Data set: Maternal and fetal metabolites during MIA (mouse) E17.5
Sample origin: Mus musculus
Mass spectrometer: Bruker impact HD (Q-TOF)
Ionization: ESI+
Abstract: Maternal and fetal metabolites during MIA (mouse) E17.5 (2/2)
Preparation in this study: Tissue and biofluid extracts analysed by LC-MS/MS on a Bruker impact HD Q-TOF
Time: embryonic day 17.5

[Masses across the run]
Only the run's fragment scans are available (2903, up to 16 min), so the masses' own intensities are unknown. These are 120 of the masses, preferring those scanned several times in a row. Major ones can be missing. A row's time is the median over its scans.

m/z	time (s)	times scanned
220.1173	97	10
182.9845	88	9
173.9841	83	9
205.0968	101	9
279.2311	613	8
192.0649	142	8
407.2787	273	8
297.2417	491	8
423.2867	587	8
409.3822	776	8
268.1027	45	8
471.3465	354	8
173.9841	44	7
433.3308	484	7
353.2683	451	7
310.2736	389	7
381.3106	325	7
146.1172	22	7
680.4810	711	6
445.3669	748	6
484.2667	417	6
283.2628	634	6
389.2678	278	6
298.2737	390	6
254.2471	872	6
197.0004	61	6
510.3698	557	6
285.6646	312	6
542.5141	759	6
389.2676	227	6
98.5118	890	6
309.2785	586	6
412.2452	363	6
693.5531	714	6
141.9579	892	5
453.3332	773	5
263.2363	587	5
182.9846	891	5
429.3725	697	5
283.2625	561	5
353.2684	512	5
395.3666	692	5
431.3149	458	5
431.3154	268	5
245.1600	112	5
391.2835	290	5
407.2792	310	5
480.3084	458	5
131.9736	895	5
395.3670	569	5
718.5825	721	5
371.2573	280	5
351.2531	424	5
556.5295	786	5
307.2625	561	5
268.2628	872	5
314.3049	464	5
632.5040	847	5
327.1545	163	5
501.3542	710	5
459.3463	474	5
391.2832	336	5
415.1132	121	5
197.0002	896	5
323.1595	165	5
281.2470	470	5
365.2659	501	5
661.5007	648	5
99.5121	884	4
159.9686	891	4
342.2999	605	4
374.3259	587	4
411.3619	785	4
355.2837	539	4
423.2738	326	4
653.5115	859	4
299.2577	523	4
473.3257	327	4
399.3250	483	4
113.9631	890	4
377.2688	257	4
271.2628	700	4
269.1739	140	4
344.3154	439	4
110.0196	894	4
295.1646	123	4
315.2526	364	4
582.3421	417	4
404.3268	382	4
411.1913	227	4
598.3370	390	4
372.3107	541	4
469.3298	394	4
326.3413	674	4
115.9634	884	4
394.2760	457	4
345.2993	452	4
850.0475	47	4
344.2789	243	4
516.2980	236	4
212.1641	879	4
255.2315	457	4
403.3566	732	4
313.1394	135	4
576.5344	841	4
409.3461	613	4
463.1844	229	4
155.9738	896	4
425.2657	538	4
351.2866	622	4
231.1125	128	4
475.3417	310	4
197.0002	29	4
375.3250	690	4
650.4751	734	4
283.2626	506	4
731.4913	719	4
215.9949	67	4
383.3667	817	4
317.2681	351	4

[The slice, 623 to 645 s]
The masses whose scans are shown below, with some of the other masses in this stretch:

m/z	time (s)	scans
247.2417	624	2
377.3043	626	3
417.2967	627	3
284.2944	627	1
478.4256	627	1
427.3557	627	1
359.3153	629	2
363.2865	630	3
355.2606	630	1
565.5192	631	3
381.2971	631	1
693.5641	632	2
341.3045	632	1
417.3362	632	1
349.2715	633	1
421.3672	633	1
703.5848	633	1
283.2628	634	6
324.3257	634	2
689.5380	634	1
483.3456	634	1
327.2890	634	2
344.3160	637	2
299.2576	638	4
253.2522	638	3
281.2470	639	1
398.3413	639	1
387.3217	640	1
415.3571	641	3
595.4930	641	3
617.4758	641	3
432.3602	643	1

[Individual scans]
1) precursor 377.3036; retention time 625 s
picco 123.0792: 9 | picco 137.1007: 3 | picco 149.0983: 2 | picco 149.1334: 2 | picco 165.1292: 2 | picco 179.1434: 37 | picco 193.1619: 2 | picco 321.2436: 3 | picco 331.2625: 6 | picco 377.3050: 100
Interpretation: Ion formula probably C24H41O3+.

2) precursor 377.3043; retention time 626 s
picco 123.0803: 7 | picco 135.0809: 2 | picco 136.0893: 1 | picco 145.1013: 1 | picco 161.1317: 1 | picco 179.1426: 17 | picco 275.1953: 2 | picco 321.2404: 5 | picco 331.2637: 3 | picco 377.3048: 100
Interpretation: Ion formula probably C24H41O3+. A better scan would help confirm this. (p = 0.72).
Fragment ions:
377.3048 precursor
321.2404 C20H33O3+
179.1426 C12H19O+
161.1317 C12H17+
145.1013 C11H13+
135.0809 C9H11O+
123.0803 C8H11O+

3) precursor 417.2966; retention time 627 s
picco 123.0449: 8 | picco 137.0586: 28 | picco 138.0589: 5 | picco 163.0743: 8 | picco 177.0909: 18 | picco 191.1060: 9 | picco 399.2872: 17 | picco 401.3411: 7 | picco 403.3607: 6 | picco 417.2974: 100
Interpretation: Ion formula probably C24H42NaO4+. (p = 0.57).
Fragment ions:
417.2974 precursor
399.2872 C24H40NaO3+
191.1060 C12H15O2+
177.0909 C11H13O2+
163.0743 C10H11O2+
137.0586 C8H9O2+

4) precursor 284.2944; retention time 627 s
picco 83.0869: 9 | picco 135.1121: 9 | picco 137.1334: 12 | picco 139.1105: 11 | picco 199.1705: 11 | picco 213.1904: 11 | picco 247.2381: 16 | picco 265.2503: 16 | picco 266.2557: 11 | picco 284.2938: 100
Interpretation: Ion formula probably C18H38NO+.

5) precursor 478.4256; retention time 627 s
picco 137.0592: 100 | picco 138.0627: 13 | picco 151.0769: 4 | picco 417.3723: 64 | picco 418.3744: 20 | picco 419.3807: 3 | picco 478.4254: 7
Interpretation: Formula candidates: C30H56NO3+ 0.77. The first would be C30H55NO3 as [M+H]+. If C30H56NO3+: assigned product ions: 417.3723 C28H49O2+, 137.0592 C8H9O2+. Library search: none.

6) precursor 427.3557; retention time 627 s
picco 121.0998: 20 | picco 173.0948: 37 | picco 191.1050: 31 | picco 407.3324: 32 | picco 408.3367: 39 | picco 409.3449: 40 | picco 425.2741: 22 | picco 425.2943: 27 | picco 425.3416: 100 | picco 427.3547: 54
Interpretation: The ion is C29H47O2+.

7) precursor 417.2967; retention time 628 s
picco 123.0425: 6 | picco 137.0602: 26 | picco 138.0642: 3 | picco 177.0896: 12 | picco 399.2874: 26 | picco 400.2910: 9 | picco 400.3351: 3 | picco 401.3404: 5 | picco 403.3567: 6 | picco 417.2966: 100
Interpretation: No formula scored well. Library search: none.

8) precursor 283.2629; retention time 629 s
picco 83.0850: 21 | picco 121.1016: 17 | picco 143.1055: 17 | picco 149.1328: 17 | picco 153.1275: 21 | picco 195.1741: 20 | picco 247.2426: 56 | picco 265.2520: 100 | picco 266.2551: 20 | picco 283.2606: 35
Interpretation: The ion is C18H35O2+. A better scan would help confirm this. (p = 0.97).
Fragment ions:
283.2606 precursor
265.2520 C18H33O+
195.1741 C13H23O+
153.1275 C10H17O+
149.1328 C11H17+
143.1055 C8H15O2+
121.1016 C9H13+
83.0850 C6H11+

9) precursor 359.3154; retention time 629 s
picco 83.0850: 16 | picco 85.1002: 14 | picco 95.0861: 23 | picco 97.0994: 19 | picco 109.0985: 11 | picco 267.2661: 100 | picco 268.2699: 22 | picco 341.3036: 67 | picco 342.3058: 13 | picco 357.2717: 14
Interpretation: A weak lead: MG 18:0, C21H42O4, [M+H]+. (p = 0.56).
Fragment ions:
341.3036 C21H41O3+
267.2661 C18H35O+
95.0861 C7H11+
85.1002 C6H13+
83.0850 C6H11+

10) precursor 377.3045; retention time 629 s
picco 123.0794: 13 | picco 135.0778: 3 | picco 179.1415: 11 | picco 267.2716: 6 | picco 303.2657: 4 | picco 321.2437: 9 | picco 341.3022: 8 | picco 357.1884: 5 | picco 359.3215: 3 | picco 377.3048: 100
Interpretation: The ion is C24H41O3+.

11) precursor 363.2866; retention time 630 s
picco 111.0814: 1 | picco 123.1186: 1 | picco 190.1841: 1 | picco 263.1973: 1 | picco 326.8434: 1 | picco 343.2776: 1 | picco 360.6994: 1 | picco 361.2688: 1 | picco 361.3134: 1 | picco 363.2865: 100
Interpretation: The ion is C21H40NaO3+. This ion alone may not settle the call.

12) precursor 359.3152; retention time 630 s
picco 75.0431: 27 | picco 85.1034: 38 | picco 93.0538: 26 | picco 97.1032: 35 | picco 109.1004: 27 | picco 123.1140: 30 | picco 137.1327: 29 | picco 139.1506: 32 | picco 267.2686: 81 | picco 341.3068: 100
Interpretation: The ion is C21H43O4+.

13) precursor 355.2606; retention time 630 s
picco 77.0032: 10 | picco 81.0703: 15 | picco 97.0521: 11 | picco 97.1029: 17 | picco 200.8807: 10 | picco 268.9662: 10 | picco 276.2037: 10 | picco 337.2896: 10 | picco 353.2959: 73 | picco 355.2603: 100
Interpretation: Ion formula probably C22H36NaO2+. This ion alone may not settle the call.

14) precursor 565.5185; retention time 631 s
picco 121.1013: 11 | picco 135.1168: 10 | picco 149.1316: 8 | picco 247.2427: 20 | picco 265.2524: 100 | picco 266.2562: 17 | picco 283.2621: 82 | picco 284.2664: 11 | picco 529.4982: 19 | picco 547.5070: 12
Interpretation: The ion is C36H69O4+. (p = 1.00).
Fragment ions:
547.5070 C36H67O3+
529.4982 C36H65O2+
283.2621 C18H35O2+
265.2524 C18H33O+
149.1316 C11H17+
135.1168 C10H15+
121.1013 C9H13+

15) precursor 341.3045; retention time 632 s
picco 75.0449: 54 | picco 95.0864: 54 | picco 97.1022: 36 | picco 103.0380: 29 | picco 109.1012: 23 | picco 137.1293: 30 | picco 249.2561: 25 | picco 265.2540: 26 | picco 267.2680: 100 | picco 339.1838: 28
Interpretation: Elutes with scan 9, and the two masses fit one molecule, C21H42O4, as [M+H]+ there and [M+H-H2O]+ here. That would make the ion C21H41O3+.

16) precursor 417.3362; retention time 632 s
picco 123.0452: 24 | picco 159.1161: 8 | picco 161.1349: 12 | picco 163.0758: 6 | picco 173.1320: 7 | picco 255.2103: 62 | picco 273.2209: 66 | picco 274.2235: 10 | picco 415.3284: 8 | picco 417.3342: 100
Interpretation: Likely formula C27H44O3 ([M+H]+, ion C27H45O3+). (p = 0.90).
Fragment ions:
273.2209 C19H29O+
255.2103 C19H27+
173.1320 C13H17+
159.1161 C12H15+
Chance of each structure for C27H44O3 [M+H]+:
Tigogenin, CC1CCC2(OC1)OC1CC3C4CCC5CC(O)CCC5(C)C4CCC3(C)C1C2C: 0.26
CC1=C(CCC(C)CO)OC2CC3C4CCC5CC(O)CCC5(C)C4CCC3(C)C12: 0.21
CC1CCC2(OC1)OC1CC3C4CCC5CCC(O)CC5(C)C4CCC3(C)C1C2C: 0.12
CC1CCC2(OC1)OC1CC3C4CCC5CCCCC5(CO)C4CCC3(C)C1C2C: 0.04
not listed: 0.37

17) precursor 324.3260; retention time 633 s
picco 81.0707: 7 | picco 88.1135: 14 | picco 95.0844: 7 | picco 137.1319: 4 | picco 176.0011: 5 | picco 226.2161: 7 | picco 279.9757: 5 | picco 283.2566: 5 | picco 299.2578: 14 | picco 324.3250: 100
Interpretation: Small ions: 137.1319 C10H17+, 95.0844 C7H11+. No formula scored well. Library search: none.

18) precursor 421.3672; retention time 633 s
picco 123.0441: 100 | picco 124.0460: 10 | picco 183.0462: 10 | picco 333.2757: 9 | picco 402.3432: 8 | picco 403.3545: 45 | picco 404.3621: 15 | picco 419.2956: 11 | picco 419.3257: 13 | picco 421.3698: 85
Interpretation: Precursor loses H2O to 403.3545. Small ions: 123.0441 C7H7O2+. No formula scored well. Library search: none.

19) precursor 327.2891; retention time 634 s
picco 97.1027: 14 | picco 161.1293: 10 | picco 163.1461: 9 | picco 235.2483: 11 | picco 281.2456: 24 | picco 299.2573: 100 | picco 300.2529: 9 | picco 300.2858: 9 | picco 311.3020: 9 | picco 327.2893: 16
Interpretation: Likely formula C20H38O3 ([M+H]+, ion C20H39O3+). (p = 0.81).
Fragment ions:
327.2893 precursor
299.2573 C18H35O3+
281.2456 C18H33O2+
Chance of each structure for C20H38O3 [M+H]+:
ethyl 8-(3-octyloxiran-2-yl)octanoate, CCCCCCCCC1OC1CCCCCCCC(=O)OCC: 0.05
ethyl 8-oxooctadecanoate, CCCCCCCCCCC(=O)CCCCCCC(=O)OCC: 0.04
ethyl 12-oxooctadecanoate, CCCCCCC(=O)CCCCCCCCCCC(=O)OCC: 0.03
ethyl 10-oxooctadecanoate, CCCCCCCCC(=O)CCCCCCCCC(=O)OCC: 0.03
not listed: 0.85

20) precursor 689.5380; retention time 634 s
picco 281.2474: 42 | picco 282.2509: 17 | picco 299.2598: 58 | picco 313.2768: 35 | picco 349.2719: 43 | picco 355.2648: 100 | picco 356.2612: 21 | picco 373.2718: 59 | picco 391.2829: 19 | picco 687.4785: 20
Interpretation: No formula scored well. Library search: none.

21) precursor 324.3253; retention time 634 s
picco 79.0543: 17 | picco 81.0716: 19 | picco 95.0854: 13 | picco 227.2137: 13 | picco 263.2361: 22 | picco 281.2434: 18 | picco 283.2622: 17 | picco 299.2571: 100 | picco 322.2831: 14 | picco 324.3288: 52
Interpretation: Small ions: 95.0854 C7H11+, 79.0543 C6H7+. No formula scored well. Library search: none.

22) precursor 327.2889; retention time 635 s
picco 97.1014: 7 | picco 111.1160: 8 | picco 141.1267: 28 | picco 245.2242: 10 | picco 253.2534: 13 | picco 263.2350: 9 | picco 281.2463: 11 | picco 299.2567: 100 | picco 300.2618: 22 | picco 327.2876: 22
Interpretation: Likely formula C20H38O3 ([M+H]+, ion C20H39O3+). (p = 0.98).
Fragment ions:
327.2876 precursor
299.2567 C18H35O3+
281.2463 C18H33O2+
263.2350 C18H31O+
245.2242 C18H29+
141.1267 C9H17O+
111.1160 C8H15+
97.1014 C7H13+
Chance of each structure for C20H38O3 [M+H]+:
ethyl 10-oxooctadecanoate, CCCCCCCCC(=O)CCCCCCCCC(=O)OCC: 0.25
not listed: 0.75

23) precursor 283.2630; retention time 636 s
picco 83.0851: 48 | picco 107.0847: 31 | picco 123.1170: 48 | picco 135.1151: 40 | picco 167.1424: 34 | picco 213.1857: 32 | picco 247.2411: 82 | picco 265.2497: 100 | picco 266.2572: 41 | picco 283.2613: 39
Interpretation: The ion is C18H35O2+.

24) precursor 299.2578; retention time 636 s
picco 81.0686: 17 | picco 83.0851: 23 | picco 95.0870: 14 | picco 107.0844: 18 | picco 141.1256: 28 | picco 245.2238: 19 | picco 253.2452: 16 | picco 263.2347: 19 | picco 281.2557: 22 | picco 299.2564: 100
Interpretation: Ion formula probably C18H35O3+.

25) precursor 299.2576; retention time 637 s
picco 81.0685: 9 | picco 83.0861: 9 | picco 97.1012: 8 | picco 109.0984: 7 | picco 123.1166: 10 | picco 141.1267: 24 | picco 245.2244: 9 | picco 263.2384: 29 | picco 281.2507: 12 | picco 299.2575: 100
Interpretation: The ion is C18H35O3+. A better scan would help confirm this.

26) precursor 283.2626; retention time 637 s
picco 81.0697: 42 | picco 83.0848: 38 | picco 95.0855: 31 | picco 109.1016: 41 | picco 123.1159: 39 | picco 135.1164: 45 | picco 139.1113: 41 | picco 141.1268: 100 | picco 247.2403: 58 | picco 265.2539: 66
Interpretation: The ion is C18H35O2+.

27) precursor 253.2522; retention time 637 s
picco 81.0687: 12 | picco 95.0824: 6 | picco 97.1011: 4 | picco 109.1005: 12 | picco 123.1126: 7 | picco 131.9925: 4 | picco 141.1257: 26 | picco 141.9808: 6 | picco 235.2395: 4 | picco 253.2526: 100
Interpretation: Ion formula probably C17H33O+.

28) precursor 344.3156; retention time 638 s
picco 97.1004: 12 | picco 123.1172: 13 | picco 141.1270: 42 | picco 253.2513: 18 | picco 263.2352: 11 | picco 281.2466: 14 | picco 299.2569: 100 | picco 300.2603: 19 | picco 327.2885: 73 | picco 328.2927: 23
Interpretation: Comes out with scan 19, and the two masses fit one molecule, C20H38O3, as [M+H]+ there and [M+NH4]+ here. That would make the ion C20H42NO3+.
Fragment ions:
327.2885 C20H39O3+
299.2569 C18H35O3+
281.2466 C18H33O2+
263.2352 C18H31O+
253.2513 C17H33O+
141.1270 C9H17O+
123.1172 C9H15+
97.1004 C7H13+
Chance of each structure for C20H38O3 [M+NH4]+:
ethyl 10-oxooctadecanoate, CCCCCCCCC(=O)CCCCCCCCC(=O)OCC: 0.15
not listed: 0.85

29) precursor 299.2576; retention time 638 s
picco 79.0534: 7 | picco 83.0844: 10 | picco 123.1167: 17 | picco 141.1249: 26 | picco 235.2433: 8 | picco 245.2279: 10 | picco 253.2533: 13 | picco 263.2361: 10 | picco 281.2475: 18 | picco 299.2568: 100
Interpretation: The ion is C18H35O3+. A better scan would help confirm this.

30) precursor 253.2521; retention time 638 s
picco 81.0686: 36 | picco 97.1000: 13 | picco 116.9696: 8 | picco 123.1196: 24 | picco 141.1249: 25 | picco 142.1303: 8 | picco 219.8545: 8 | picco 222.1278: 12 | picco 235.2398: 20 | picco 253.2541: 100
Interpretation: Small ions: 97.1000 C7H13+. No formula scored well. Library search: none.

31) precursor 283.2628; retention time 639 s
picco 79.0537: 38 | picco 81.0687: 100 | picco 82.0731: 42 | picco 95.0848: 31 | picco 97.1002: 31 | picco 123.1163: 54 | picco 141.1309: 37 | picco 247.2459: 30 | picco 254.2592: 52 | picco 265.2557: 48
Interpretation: The ion is C18H35O2+.

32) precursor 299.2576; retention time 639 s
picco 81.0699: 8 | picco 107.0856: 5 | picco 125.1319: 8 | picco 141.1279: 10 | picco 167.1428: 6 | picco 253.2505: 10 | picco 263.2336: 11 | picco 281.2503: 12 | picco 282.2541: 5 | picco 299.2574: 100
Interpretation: The ion is C18H35O3+.

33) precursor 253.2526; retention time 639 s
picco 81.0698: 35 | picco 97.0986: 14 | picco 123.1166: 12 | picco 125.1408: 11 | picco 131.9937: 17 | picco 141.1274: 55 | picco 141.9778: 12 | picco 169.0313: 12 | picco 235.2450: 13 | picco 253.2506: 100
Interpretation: The ion is C17H33O+.

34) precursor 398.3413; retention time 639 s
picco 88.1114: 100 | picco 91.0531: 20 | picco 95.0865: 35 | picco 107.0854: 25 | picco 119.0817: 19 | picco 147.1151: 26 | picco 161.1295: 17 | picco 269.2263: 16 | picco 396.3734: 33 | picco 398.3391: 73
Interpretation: The ion is C27H44NO+.

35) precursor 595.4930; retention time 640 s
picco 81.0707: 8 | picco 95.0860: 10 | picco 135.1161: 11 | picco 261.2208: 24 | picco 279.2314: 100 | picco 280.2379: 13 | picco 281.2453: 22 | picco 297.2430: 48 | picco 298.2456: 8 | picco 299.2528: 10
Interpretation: Likely formula C36H66O6 ([M+H]+, ion C36H67O6+). (p = 0.74).
Fragment ions:
281.2453 C18H33O2+
279.2314 C18H31O2+
261.2208 C18H29O+
135.1161 C10H15+
95.0860 C7H11+
Chance of each structure for C36H66O6 [M+H]+:
CCCCCCC(O)CC1OC1CCCCCCCC(=O)OC(CC=CCCCCCCCC(=O)O)CCCCCC: 0.07
not listed: 0.93

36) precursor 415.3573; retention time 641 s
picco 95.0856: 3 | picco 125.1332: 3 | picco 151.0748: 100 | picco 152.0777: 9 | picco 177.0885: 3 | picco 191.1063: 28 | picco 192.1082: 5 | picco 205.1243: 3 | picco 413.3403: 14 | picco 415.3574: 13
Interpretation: Formula candidates: C28H47O2+ 0.77. If C28H47O2+: peaks explained: 191.1063 C12H15O2+, 151.0748 C9H11O2+. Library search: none.

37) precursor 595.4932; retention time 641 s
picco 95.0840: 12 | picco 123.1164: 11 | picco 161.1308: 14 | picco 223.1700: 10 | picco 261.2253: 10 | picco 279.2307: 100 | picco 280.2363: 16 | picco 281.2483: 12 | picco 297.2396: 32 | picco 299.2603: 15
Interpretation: Ion formula probably C36H67O6+. A better scan would help confirm this.

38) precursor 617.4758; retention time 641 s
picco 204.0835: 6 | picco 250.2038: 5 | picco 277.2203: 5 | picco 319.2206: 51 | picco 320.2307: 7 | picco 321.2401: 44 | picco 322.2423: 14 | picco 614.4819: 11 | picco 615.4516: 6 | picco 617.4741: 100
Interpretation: Elutes with scan 35, and together they fit one molecule, C36H66O6, as [M+H]+ there and [M+Na]+ here. Without that clue: Ion formula probably C38H65O6+. A better scan would help confirm this.

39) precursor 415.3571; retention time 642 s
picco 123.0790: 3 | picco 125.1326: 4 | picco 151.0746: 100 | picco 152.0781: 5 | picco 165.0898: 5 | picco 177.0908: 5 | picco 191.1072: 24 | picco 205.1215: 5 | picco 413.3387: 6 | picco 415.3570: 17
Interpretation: Ion formula probably C28H47O2+. (p = 0.87).
Fragment ions:
415.3570 precursor
205.1215 C13H17O2+
177.0908 C11H13O2+
165.0898 C10H13O2+
151.0746 C9H11O2+
Chance of each structure for C28H46O2 [M+H]+:
CC(C)=CCCC(C)CCCC(C)CCCC1(C)CCc2cc(O)c(C)c(C)c2O1: 0.28
CC(C)=CCCC(C)CCCC(C)CCCC1(C)CCc2c(C)c(O)cc(C)c2O1: 0.13
not listed: 0.59

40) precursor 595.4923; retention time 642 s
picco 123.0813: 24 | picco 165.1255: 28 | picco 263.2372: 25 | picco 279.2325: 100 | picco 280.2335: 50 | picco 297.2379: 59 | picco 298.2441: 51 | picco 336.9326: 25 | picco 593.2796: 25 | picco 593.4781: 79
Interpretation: Ion formula probably C36H67O6+. Some main peaks are unassigned, so the spectrum may be mixed.

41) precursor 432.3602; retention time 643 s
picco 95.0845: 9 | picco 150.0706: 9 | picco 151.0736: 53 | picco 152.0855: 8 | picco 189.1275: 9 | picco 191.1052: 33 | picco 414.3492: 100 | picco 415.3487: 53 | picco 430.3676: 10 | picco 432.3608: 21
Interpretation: Precursor loses H2O to 414.3492. Small ions: 95.0845 C7H11+. No formula scored well. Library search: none.

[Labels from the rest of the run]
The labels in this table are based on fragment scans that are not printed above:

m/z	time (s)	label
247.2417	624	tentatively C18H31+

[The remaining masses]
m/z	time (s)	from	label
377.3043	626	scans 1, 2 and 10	tentatively C24H41O3+
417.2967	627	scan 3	tentatively C24H42NaO4+
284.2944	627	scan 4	tentatively C18H38NO+
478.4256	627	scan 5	not assigned
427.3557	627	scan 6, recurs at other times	probably C29H47O2+ (perhaps background, or a peak's tail)
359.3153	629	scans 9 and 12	tentatively MG 18:0, C21H42O4 [M+H]+
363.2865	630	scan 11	probably C21H40NaO3+
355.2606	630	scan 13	tentatively C22H36NaO2+
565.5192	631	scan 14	C36H69O4+
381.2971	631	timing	probably [M+Na]+ of the molecule that gives 359.3153 (tentatively MG 18:0)
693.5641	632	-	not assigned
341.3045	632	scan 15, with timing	probably [M+H-H2O]+ of the molecule that gives 359.3153 (tentatively MG 18:0)
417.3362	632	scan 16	probably C27H44O3 [M+H]+
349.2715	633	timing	probably [M+Na]+ of the molecule that gives 327.2890 (C20H38O3)
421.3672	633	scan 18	not assigned
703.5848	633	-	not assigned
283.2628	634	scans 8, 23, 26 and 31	probably C18H35O2+
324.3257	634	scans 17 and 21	not assigned
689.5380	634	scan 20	not assigned
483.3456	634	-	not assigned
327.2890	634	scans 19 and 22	probably C20H38O3 [M+H]+
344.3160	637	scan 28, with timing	probably [M+NH4]+ of the molecule that gives 327.2890 (C20H38O3)
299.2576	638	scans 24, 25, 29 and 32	tentatively C18H35O3+
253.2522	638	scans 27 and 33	tentatively C17H33O+
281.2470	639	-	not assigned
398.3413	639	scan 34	probably C27H44NO+
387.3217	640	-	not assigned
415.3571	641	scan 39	tentatively C28H47O2+
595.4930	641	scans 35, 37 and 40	probably C36H66O6 [M+H]+
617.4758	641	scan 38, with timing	tentatively C38H65O6+, though it may just be [M+Na]+ of the molecule that gives 595.4930 (C36H66O6)
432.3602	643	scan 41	not assigned

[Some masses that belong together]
- At 629 s, 3 masses probably come from one molecule, tentatively MG 18:0 (C21H42O4): 359.3153 [M+H]+, 381.2971 [M+Na]+ and 341.3045 [M+H-H2O]+.
- At 634 s, 3 masses probably come from one molecule, C20H38O3: 327.2890 [M+H]+, 349.2715 [M+Na]+ and 344.3160 [M+NH4]+.